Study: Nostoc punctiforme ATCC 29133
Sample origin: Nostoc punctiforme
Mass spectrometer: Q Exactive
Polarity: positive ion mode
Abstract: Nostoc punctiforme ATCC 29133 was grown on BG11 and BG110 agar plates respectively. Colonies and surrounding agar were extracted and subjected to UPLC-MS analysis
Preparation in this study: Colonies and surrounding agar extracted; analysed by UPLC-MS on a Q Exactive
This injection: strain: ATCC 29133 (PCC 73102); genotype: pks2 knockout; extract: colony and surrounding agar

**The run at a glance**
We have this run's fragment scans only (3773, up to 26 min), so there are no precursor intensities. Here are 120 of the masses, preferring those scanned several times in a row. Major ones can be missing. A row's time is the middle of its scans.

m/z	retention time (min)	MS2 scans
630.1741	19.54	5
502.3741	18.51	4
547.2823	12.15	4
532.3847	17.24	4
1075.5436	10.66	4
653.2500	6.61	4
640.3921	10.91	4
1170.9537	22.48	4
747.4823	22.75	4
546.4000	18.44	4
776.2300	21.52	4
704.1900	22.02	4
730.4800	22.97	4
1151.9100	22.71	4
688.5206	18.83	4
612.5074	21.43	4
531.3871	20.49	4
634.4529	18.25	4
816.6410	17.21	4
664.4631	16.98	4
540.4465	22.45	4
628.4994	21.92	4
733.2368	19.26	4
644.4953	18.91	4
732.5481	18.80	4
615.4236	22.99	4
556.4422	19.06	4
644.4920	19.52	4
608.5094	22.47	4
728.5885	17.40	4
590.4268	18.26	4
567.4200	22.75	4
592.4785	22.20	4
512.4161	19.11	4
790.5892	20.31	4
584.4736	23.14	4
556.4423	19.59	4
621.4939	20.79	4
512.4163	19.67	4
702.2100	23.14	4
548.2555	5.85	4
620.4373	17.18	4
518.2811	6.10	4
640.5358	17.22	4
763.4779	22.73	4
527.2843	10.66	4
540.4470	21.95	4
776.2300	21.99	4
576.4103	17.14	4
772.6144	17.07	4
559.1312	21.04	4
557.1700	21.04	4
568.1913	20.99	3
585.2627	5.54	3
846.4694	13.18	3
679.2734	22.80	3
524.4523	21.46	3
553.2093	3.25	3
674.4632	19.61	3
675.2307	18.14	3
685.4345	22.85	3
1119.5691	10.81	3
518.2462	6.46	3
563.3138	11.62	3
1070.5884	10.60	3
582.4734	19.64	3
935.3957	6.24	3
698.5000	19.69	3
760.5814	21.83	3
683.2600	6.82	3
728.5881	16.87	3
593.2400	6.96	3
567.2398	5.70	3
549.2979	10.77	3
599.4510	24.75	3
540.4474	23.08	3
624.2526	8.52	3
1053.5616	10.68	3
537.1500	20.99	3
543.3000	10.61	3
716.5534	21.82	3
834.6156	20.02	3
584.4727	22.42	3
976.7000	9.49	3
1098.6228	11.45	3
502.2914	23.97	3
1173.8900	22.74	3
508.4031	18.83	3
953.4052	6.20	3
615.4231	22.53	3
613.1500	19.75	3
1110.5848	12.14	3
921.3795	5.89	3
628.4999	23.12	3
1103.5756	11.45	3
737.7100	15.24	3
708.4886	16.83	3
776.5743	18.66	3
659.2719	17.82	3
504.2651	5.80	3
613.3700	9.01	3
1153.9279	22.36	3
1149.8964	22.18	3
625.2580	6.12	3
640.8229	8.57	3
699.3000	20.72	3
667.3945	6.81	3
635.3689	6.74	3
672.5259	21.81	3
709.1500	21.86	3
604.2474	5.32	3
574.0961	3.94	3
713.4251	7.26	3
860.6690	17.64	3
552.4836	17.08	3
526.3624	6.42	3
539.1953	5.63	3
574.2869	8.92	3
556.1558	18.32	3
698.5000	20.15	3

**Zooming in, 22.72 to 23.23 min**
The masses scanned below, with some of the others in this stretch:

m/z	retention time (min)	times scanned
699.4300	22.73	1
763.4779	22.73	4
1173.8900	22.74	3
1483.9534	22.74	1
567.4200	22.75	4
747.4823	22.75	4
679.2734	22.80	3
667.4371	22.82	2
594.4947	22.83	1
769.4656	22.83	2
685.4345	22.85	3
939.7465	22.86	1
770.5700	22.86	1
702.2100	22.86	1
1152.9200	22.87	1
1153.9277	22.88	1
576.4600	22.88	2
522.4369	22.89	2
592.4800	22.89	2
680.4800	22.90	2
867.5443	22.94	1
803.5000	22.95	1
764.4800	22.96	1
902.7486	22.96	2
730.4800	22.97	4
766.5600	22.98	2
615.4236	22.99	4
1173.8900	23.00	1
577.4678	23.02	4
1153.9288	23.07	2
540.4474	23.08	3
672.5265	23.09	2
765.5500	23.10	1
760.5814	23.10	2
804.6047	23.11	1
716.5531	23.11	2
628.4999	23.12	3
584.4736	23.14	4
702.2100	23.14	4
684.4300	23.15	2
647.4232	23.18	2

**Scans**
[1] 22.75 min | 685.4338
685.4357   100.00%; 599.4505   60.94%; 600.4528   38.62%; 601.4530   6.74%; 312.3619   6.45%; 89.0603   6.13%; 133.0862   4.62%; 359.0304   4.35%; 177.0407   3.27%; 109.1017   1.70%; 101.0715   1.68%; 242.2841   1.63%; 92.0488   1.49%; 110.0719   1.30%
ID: The ion is C42H63NaO4P+. This ion alone may not settle the call.

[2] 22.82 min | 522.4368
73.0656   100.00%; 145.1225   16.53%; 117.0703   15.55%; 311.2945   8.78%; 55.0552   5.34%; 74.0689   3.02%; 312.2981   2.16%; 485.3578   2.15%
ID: C28H60NO7+; most likely C28H56O7 as [M+NH4]+. No structure assigned.
Peaks:
- 145.1225 C8H17O2+
- 117.0703 C9H9+
- 73.0656 C4H9O+
- 55.0552 C4H7+

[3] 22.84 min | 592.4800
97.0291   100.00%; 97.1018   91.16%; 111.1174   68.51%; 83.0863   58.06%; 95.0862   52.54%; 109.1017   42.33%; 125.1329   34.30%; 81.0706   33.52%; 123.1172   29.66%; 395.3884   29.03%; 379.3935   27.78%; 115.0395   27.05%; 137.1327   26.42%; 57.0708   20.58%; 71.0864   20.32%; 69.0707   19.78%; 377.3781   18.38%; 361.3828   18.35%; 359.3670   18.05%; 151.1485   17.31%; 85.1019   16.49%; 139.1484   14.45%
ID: Low-mass fragments fit 151.1485 C11H19+, 139.1484 C10H19+, 137.1327 C10H17+, 125.1329 C9H17+, 123.1172 C9H15+, 115.0395 C5H7O3+, 111.1174 C8H15+, 109.1017 C8H13+, 97.1018 C7H13+, 95.0862 C7H11+, 85.1019 C6H13+, 83.0863 C6H11+, 81.0706 C6H9+, 71.0864 C5H11+, 69.0707 C5H9+, 57.0708 C4H9+.

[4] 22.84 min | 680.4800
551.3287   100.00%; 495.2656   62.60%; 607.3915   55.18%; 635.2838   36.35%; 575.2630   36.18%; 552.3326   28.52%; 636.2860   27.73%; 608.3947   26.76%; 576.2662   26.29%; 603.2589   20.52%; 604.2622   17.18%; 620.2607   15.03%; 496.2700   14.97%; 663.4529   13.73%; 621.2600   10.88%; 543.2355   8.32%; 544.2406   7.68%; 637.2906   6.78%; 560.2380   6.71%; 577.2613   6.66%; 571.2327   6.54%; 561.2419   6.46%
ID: [M+NH4]+ of C42H63O4P; a weak lead is Tris(2,4-di-tert-butylphenyl)phosphate, CC(C)(C)c1ccc(OP(=O)(Oc2ccc(C(C)(C)C)cc2C(C)(C)C)Oc2ccc(C(C)(C)C)cc2C(C)(C)C)c(C(C)(C)C)c1 or something close to it.

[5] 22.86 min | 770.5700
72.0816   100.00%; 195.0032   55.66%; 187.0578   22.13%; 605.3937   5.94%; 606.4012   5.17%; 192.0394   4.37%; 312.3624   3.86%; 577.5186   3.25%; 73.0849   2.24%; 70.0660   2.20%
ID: C43H81NO8P+; most likely C43H80NO8P as [M+H]+. No structure assigned. Class: Glycerophospholipids.
Ranked candidates for C43H80NO8P [M+H]+:
- PE-NMe2(18:1(9Z)/18:2(9Z,12Z)), CCCCCC=CCC=CCCCCCCCC(=O)OC(COC(=O)CCCCCCCC=CCCCCCCCC)COP(=O)(O)OCCN(C)C: 0.18
- PE-NMe2(18:0/18:3(6Z,9Z,12Z)), CCCCCC=CCC=CCC=CCCCCC(=O)OC(COC(=O)CCCCCCCCCCCCCCCCC)COP(=O)(O)OCCN(C)C: 0.13
- PE-NMe2(18:2(9Z,12Z)/18:1(9Z)), CCCCCC=CCC=CCCCCCCCC(=O)OCC(COP(=O)(O)OCCN(C)C)OC(=O)CCCCCCCC=CCCCCCCCC: 0.10
- something else: 0.59
Peaks:
- 72.0816 C4H10N+

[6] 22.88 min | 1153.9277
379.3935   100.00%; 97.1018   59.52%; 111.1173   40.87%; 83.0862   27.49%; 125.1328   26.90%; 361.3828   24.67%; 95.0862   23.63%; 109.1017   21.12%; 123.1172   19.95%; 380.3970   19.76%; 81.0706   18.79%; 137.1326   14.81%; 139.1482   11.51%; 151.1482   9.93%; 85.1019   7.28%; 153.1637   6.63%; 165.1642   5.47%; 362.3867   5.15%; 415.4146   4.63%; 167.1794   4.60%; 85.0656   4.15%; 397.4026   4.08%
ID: Best ion formula, uncertain: C64H129O16+.
Peaks:
- 415.4146 C26H55O3+
- 379.3935 C26H51O+
- 361.3828 C26H49+
- 167.1794 C12H23+
- 165.1642 C12H21+
- 153.1637 C11H21+
- 151.1482 C11H19+
- 139.1482 C10H19+
- 137.1326 C10H17+
- 125.1328 C9H17+
- 123.1172 C9H15+
- 111.1173 C8H15+
- 109.1017 C8H13+
- 97.1018 C7H13+
- 95.0862 C7H11+
- 85.1019 C6H13+
- 85.0656 C5H9O+
- 83.0862 C6H11+
- 81.0706 C6H9+

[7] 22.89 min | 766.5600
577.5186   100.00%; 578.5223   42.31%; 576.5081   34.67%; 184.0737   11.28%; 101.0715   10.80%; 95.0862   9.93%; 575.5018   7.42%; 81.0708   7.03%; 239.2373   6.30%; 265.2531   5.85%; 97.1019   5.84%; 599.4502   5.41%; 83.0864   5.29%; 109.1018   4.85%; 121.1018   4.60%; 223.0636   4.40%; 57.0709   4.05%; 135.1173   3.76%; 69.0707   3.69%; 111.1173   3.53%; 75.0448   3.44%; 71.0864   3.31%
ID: PG 34:1, C40H77O10P, [M+NH4]+; phosphatidylglycerol (or its isomer BMP) by its class-specific fragments.
Peaks:
- 577.5186 C37H69O4+
- 265.2531 C18H33O+
- 239.2373 C16H31O+
- 121.1018 C9H13+
- 109.1018 C8H13+
- 97.1019 C7H13+
- 95.0862 C7H11+
- 83.0864 C6H11+
- 81.0708 C6H9+
- 57.0709 C4H9+

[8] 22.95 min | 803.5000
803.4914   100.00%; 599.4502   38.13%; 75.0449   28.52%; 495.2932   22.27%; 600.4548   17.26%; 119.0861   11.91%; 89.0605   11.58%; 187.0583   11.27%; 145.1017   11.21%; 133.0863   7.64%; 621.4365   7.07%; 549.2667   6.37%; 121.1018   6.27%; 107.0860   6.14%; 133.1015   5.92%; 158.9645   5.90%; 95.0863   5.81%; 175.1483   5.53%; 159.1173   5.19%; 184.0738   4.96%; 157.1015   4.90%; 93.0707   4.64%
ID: Low-mass fragments fit 159.1173 C12H15+, 157.1015 C12H13+, 145.1017 C11H13+, 133.1015 C10H13+, 121.1018 C9H13+, 119.0861 C9H11+, 107.0860 C8H11+, 95.0863 C7H11+, 93.0707 C7H9+, 89.0605 C4H9O2+, 75.0449 C3H7O2+.

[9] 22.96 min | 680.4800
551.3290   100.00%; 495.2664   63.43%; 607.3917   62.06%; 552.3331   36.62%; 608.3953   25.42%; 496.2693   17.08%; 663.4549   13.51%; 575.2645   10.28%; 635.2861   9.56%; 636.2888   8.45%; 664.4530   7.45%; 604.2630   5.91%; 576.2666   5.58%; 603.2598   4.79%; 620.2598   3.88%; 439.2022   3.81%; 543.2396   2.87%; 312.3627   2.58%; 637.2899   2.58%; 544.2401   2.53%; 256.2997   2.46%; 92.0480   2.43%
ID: Likely Tris(2,4-di-tert-butylphenyl)phosphate, CC(C)(C)c1ccc(OP(=O)(Oc2ccc(C(C)(C)C)cc2C(C)(C)C)Oc2ccc(C(C)(C)C)cc2C(C)(C)C)c(C(C)(C)C)c1 (C42H63O4P, [M+NH4]+). Class: Organic phosphoric acids and derivatives.
Ranked candidates for C42H63O4P [M+NH4]+:
- Tris(2,4-di-tert-butylphenyl)phosphate, CC(C)(C)c1ccc(OP(=O)(Oc2ccc(C(C)(C)C)cc2C(C)(C)C)Oc2ccc(C(C)(C)C)cc2C(C)(C)C)c(C(C)(C)C)c1: 0.78
- something else: 0.22
Peaks:
- 664.4530 C41H63NO4P+ loss of CH4
- 663.4549 C42H64O4P+ loss of NH3
- 607.3917 C38H56O4P+ loss of C4H11N
- 551.3290 C34H48O4P+
- 495.2664 C30H40O4P+

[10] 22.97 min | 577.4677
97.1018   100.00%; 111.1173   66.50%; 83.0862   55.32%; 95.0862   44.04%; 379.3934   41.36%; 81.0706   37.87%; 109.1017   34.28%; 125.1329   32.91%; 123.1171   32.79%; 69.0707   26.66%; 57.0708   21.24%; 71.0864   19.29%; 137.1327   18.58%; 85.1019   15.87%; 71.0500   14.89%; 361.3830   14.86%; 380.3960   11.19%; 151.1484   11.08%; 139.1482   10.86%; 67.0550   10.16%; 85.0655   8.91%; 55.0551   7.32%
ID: [M+H]+ of C32H64O8; probably CC(O)CCCCCCCCCCCCCCCCCCCCCC(O)CCOC1OC(CO)C(O)C(O)C1O or a near isomer.
Ranked candidates for C32H64O8 [M+H]+:
- CC(O)CCCCCCCCCCCCCCCCCCCCCC(O)CCOC1OC(CO)C(O)C(O)C1O: 0.39
- something else: 0.61
Peaks:
- 379.3934 C26H51O+
- 151.1484 C11H19+
- 139.1482 C10H19+
- 137.1327 C10H17+
- 125.1329 C9H17+
- 123.1171 C9H15+
- 111.1173 C8H15+
- 109.1017 C8H13+
- 97.1018 C7H13+
- 95.0862 C7H11+
- 85.1019 C6H13+
- 85.0655 C5H9O+
- 83.0862 C6H11+
- 81.0706 C6H9+
- 71.0864 C5H11+
- 71.0500 C4H7O+
- 69.0707 C5H9+
- 67.0550 C5H7+
- 57.0708 C4H9+
- 55.0551 C4H7+

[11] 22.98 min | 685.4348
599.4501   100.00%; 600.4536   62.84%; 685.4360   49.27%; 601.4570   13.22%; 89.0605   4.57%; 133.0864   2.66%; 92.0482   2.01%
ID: The ion is C42H63NaO4P+. This ion alone may not settle the call.

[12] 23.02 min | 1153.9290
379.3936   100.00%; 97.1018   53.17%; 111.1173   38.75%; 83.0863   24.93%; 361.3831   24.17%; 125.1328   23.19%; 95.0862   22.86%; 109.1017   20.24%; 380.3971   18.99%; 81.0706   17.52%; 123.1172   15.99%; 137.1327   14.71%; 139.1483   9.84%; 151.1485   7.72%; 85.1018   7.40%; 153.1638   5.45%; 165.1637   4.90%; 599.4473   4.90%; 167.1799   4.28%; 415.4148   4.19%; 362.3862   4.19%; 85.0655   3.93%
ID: Best ion formula, uncertain: C64H129O16+.
Peaks:
- 415.4148 C26H55O3+
- 379.3936 C26H51O+
- 361.3831 C26H49+
- 167.1799 C12H23+
- 165.1637 C12H21+
- 153.1638 C11H21+
- 151.1485 C11H19+
- 139.1483 C10H19+
- 137.1327 C10H17+
- 125.1328 C9H17+
- 123.1172 C9H15+
- 111.1173 C8H15+
- 109.1017 C8H13+
- 97.1018 C7H13+
- 95.0862 C7H11+
- 85.1018 C6H13+
- 83.0863 C6H11+
- 81.0706 C6H9+

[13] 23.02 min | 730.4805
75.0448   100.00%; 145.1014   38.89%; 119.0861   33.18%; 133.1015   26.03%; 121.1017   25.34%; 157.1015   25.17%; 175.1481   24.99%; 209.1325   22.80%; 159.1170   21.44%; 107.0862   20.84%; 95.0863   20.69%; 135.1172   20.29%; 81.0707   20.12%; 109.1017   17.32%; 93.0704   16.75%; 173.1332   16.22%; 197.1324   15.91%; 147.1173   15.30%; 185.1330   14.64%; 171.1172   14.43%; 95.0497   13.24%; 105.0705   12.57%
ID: Formula candidates: C42H69NO7P+ 0.17. Low-mass fragments fit 173.1332 C13H17+, 171.1172 C13H15+, 159.1170 C12H15+, 157.1015 C12H13+, 147.1173 C11H15+, 145.1014 C11H13+, 135.1172 C10H15+, 133.1015 C10H13+, 121.1017 C9H13+, 119.0861 C9H11+, 109.1017 C8H13+, 107.0862 C8H11+, 105.0705 C8H9+, 95.0863 C7H11+, 93.0704 C7H9+, 81.0707 C6H9+, 75.0448 C3H7O2+.

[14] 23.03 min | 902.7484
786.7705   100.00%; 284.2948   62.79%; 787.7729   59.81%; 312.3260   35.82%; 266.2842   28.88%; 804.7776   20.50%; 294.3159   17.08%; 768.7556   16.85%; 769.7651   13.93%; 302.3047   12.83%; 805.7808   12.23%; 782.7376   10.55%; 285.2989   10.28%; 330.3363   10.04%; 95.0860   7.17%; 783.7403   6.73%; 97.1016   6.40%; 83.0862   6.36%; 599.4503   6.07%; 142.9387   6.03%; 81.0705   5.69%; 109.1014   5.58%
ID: Losses from the precursor: H3PO4 to 804.7776. Low-mass fragments fit 109.1014 C8H13+, 97.1016 C7H13+, 95.0860 C7H11+, 83.0862 C6H11+, 81.0705 C6H9+.

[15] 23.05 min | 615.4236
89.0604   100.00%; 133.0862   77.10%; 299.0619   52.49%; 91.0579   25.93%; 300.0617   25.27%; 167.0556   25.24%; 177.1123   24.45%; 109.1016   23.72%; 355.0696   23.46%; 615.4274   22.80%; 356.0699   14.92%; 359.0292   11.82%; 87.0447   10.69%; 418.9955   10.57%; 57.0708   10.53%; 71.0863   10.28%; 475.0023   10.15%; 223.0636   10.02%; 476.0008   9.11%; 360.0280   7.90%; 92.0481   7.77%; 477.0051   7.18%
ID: [M+K]+ of C32H64O8; a weak lead is CC(O)CCCCCCCCCCCCCCCCCCCCCC(O)CCOC1OC(CO)C(O)C(O)C1O or something close to it. This ion alone may not settle the call.
Peaks:
- 615.4274 C32H64KO8+ (precursor)
- 167.0556 C5H11O6+
- 109.1016 C8H13+
- 87.0447 C4H7O2+
- 71.0863 C5H11+
- 57.0708 C4H9+

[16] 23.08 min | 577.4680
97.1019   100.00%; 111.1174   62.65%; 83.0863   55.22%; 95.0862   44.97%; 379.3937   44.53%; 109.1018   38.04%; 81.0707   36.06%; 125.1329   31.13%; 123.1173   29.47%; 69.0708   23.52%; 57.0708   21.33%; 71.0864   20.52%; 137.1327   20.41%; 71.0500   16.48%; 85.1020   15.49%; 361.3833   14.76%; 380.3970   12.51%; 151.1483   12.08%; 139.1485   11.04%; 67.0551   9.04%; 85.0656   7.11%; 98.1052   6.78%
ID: [M+H]+ of C32H64O8; probably CC(O)CCCCCCCCCCCCCCCCCCCCCC(O)CCOC1OC(CO)C(O)C(O)C1O or a near isomer. Class: Fatty Acyls.
Ranked candidates for C32H64O8 [M+H]+:
- CC(O)CCCCCCCCCCCCCCCCCCCCCC(O)CCOC1OC(CO)C(O)C(O)C1O: 0.39
- something else: 0.61
Peaks:
- 379.3937 C26H51O+
- 151.1483 C11H19+
- 139.1485 C10H19+
- 137.1327 C10H17+
- 125.1329 C9H17+
- 123.1173 C9H15+
- 111.1174 C8H15+
- 109.1018 C8H13+
- 97.1019 C7H13+
- 95.0862 C7H11+
- 85.1020 C6H13+
- 85.0656 C5H9O+
- 83.0863 C6H11+
- 81.0707 C6H9+
- 71.0864 C5H11+
- 71.0500 C4H7O+
- 69.0708 C5H9+
- 67.0551 C5H7+
- 57.0708 C4H9+

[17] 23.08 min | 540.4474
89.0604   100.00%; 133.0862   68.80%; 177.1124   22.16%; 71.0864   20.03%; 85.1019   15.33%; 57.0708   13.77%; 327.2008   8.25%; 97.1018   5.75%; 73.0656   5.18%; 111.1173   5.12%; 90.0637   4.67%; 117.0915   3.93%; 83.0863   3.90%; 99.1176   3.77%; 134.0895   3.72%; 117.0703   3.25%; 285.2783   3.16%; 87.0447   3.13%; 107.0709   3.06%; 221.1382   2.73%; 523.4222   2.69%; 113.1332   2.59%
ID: [M+NH4]+ of C28H58O8; a weak lead is CCCCCCCCCCCCCCOCCOCCOCCOCCOCCOCCOCCO or something close to it.
Peaks:
- 327.2008 C14H31O8+
- 111.1173 C8H15+
- 97.1018 C7H13+
- 85.1019 C6H13+
- 73.0656 C4H9O+
- 71.0864 C5H11+
- 57.0708 C4H9+

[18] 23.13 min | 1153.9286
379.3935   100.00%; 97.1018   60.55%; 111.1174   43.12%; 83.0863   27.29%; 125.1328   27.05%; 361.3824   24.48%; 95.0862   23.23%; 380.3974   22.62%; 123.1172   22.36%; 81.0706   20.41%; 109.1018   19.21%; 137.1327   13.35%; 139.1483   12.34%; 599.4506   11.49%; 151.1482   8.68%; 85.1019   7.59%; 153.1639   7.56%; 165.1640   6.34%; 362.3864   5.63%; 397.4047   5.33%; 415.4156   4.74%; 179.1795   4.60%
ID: Best ion formula, uncertain: C64H129O16+.
Peaks:
- 415.4156 C26H55O3+
- 397.4047 C26H53O2+
- 379.3935 C26H51O+
- 361.3824 C26H49+
- 179.1795 C13H23+
- 165.1640 C12H21+
- 153.1639 C11H21+
- 151.1482 C11H19+
- 139.1483 C10H19+
- 137.1327 C10H17+
- 125.1328 C9H17+
- 123.1172 C9H15+
- 111.1174 C8H15+
- 109.1018 C8H13+
- 97.1018 C7H13+
- 95.0862 C7H11+
- 85.1019 C6H13+
- 83.0863 C6H11+
- 81.0706 C6H9+

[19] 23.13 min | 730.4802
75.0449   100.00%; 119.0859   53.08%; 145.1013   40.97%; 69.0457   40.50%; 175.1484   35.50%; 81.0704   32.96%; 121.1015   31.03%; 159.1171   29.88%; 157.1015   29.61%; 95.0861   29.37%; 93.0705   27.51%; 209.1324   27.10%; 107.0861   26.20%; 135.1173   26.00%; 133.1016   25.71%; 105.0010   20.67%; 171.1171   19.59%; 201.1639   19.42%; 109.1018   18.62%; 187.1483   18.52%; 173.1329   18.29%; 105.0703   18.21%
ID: Low-mass fragments fit 173.1329 C13H17+, 159.1171 C12H15+, 157.1015 C12H13+, 145.1013 C11H13+, 135.1173 C10H15+, 133.1016 C10H13+, 121.1015 C9H13+, 119.0859 C9H11+, 109.1018 C8H13+, 107.0861 C8H11+, 105.0703 C8H9+, 95.0861 C7H11+, 93.0705 C7H9+, 81.0704 C6H9+, 75.0449 C3H7O2+, 69.0457 C3H5N2+.

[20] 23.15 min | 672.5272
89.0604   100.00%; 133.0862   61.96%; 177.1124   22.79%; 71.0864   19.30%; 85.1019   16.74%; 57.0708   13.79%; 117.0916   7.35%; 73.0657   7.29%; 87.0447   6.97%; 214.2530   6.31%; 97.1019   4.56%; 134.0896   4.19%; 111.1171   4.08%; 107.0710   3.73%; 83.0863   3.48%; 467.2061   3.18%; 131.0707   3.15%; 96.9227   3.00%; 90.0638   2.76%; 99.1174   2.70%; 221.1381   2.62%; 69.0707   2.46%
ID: [M+NH4]+ of C34H70O11; a weak lead is CCCCCCCCCCCCCCOCCOCCOCCOCCOCCOCCOCCOCCOCCOCCO or something close to it. Class: Organooxygen compounds.
Peaks:
- 214.2530 C14H32N+
- 177.1124 C8H17O4+
- 133.0862 C6H13O3+
- 117.0916 C6H13O2+
- 111.1171 C8H15+
- 97.1019 C7H13+
- 89.0604 C4H9O2+
- 87.0447 C4H7O2+
- 85.1019 C6H13+
- 73.0657 C4H9O+
- 71.0864 C5H11+
- 57.0708 C4H9+

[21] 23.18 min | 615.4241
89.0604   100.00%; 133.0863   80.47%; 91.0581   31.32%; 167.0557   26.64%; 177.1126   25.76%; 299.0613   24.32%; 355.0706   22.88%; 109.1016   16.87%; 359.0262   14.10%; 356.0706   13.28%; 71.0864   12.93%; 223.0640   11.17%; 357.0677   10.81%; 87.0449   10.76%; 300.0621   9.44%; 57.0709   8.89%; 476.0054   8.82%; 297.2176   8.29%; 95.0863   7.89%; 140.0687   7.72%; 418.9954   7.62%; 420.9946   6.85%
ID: [M+K]+ of C32H64O8; a weak lead is CC(O)CCCCCCCCCCCCCCCCCCCCCC(O)CCOC1OC(CO)C(O)C(O)C1O or something close to it. This ion alone may not settle the call.
Peaks:
- 167.0557 C5H11O6+
- 109.1016 C8H13+
- 95.0863 C7H11+
- 87.0449 C4H7O2+
- 71.0864 C5H11+
- 57.0709 C4H9+

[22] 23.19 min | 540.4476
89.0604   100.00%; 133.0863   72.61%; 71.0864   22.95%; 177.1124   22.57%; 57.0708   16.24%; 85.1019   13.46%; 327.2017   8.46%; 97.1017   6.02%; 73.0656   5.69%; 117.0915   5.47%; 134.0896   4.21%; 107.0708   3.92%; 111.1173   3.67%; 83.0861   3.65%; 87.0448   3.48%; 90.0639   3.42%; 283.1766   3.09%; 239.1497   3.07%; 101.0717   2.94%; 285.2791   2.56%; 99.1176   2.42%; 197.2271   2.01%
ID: [M+NH4]+ of C28H58O8; a weak lead is CCCCCCCCCCCCCCOCCOCCOCCOCCOCCOCCOCCO or something close to it.
Peaks:
- 327.2017 C14H31O8+
- 117.0915 C6H13O2+
- 97.1017 C7H13+
- 85.1019 C6H13+
- 73.0656 C4H9O+
- 71.0864 C5H11+
- 57.0708 C4H9+

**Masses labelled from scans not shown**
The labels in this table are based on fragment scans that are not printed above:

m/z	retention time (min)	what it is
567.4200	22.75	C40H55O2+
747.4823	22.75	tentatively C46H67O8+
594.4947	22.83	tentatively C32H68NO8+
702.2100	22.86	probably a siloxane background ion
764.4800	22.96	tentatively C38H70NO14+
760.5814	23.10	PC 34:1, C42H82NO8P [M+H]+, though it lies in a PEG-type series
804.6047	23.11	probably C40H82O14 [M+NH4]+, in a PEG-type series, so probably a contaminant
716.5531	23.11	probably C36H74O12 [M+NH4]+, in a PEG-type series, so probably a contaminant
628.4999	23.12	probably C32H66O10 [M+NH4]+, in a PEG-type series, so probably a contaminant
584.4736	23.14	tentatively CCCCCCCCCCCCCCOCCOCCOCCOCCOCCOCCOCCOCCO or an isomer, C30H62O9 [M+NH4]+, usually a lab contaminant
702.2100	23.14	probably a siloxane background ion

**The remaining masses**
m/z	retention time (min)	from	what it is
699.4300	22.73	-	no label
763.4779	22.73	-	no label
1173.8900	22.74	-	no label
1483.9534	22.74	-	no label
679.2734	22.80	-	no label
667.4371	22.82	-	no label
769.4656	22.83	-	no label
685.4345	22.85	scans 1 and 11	probably C42H63NaO4P+
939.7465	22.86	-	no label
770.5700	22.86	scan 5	probably C43H80NO8P [M+H]+
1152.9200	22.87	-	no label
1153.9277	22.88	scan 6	tentatively C64H129O16+
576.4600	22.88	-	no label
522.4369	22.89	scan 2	probably C28H56O7 [M+NH4]+
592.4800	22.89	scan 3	no label
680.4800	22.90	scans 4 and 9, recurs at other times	likely Tris(2,4-di-tert-butylphenyl)phosphate, C42H63O4P [M+NH4]+, usually a lab contaminant (perhaps background, or a peak's tail)
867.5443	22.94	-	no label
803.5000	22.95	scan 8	no label
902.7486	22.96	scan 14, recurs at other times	no label (perhaps background, or a peak's tail)
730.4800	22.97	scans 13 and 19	no label
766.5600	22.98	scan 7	PG 34:1 or its isomer BMP, C40H77O10P [M+NH4]+
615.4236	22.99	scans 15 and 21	tentatively CC(O)CCCCCCCCCCCCCCCCCCCCCC(O)CCOC1OC(CO)C(O)C(O)C1O or an isomer, C32H64O8 [M+K]+
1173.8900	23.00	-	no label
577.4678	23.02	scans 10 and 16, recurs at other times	likely CC(O)CCCCCCCCCCCCCCCCCCCCCC(O)CCOC1OC(CO)C(O)C(O)C1O or an isomer, C32H64O8 [M+H]+ (perhaps background, or a peak's tail)
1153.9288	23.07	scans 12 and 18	tentatively C64H129O16+
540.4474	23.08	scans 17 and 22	tentatively CCCCCCCCCCCCCCOCCOCCOCCOCCOCCOCCOCCO or an isomer, C28H58O8 [M+NH4]+, usually a lab contaminant
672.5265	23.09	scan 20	tentatively CCCCCCCCCCCCCCOCCOCCOCCOCCOCCOCCOCCOCCOCCOCCO or an isomer, C34H70O11 [M+NH4]+, usually a lab contaminant
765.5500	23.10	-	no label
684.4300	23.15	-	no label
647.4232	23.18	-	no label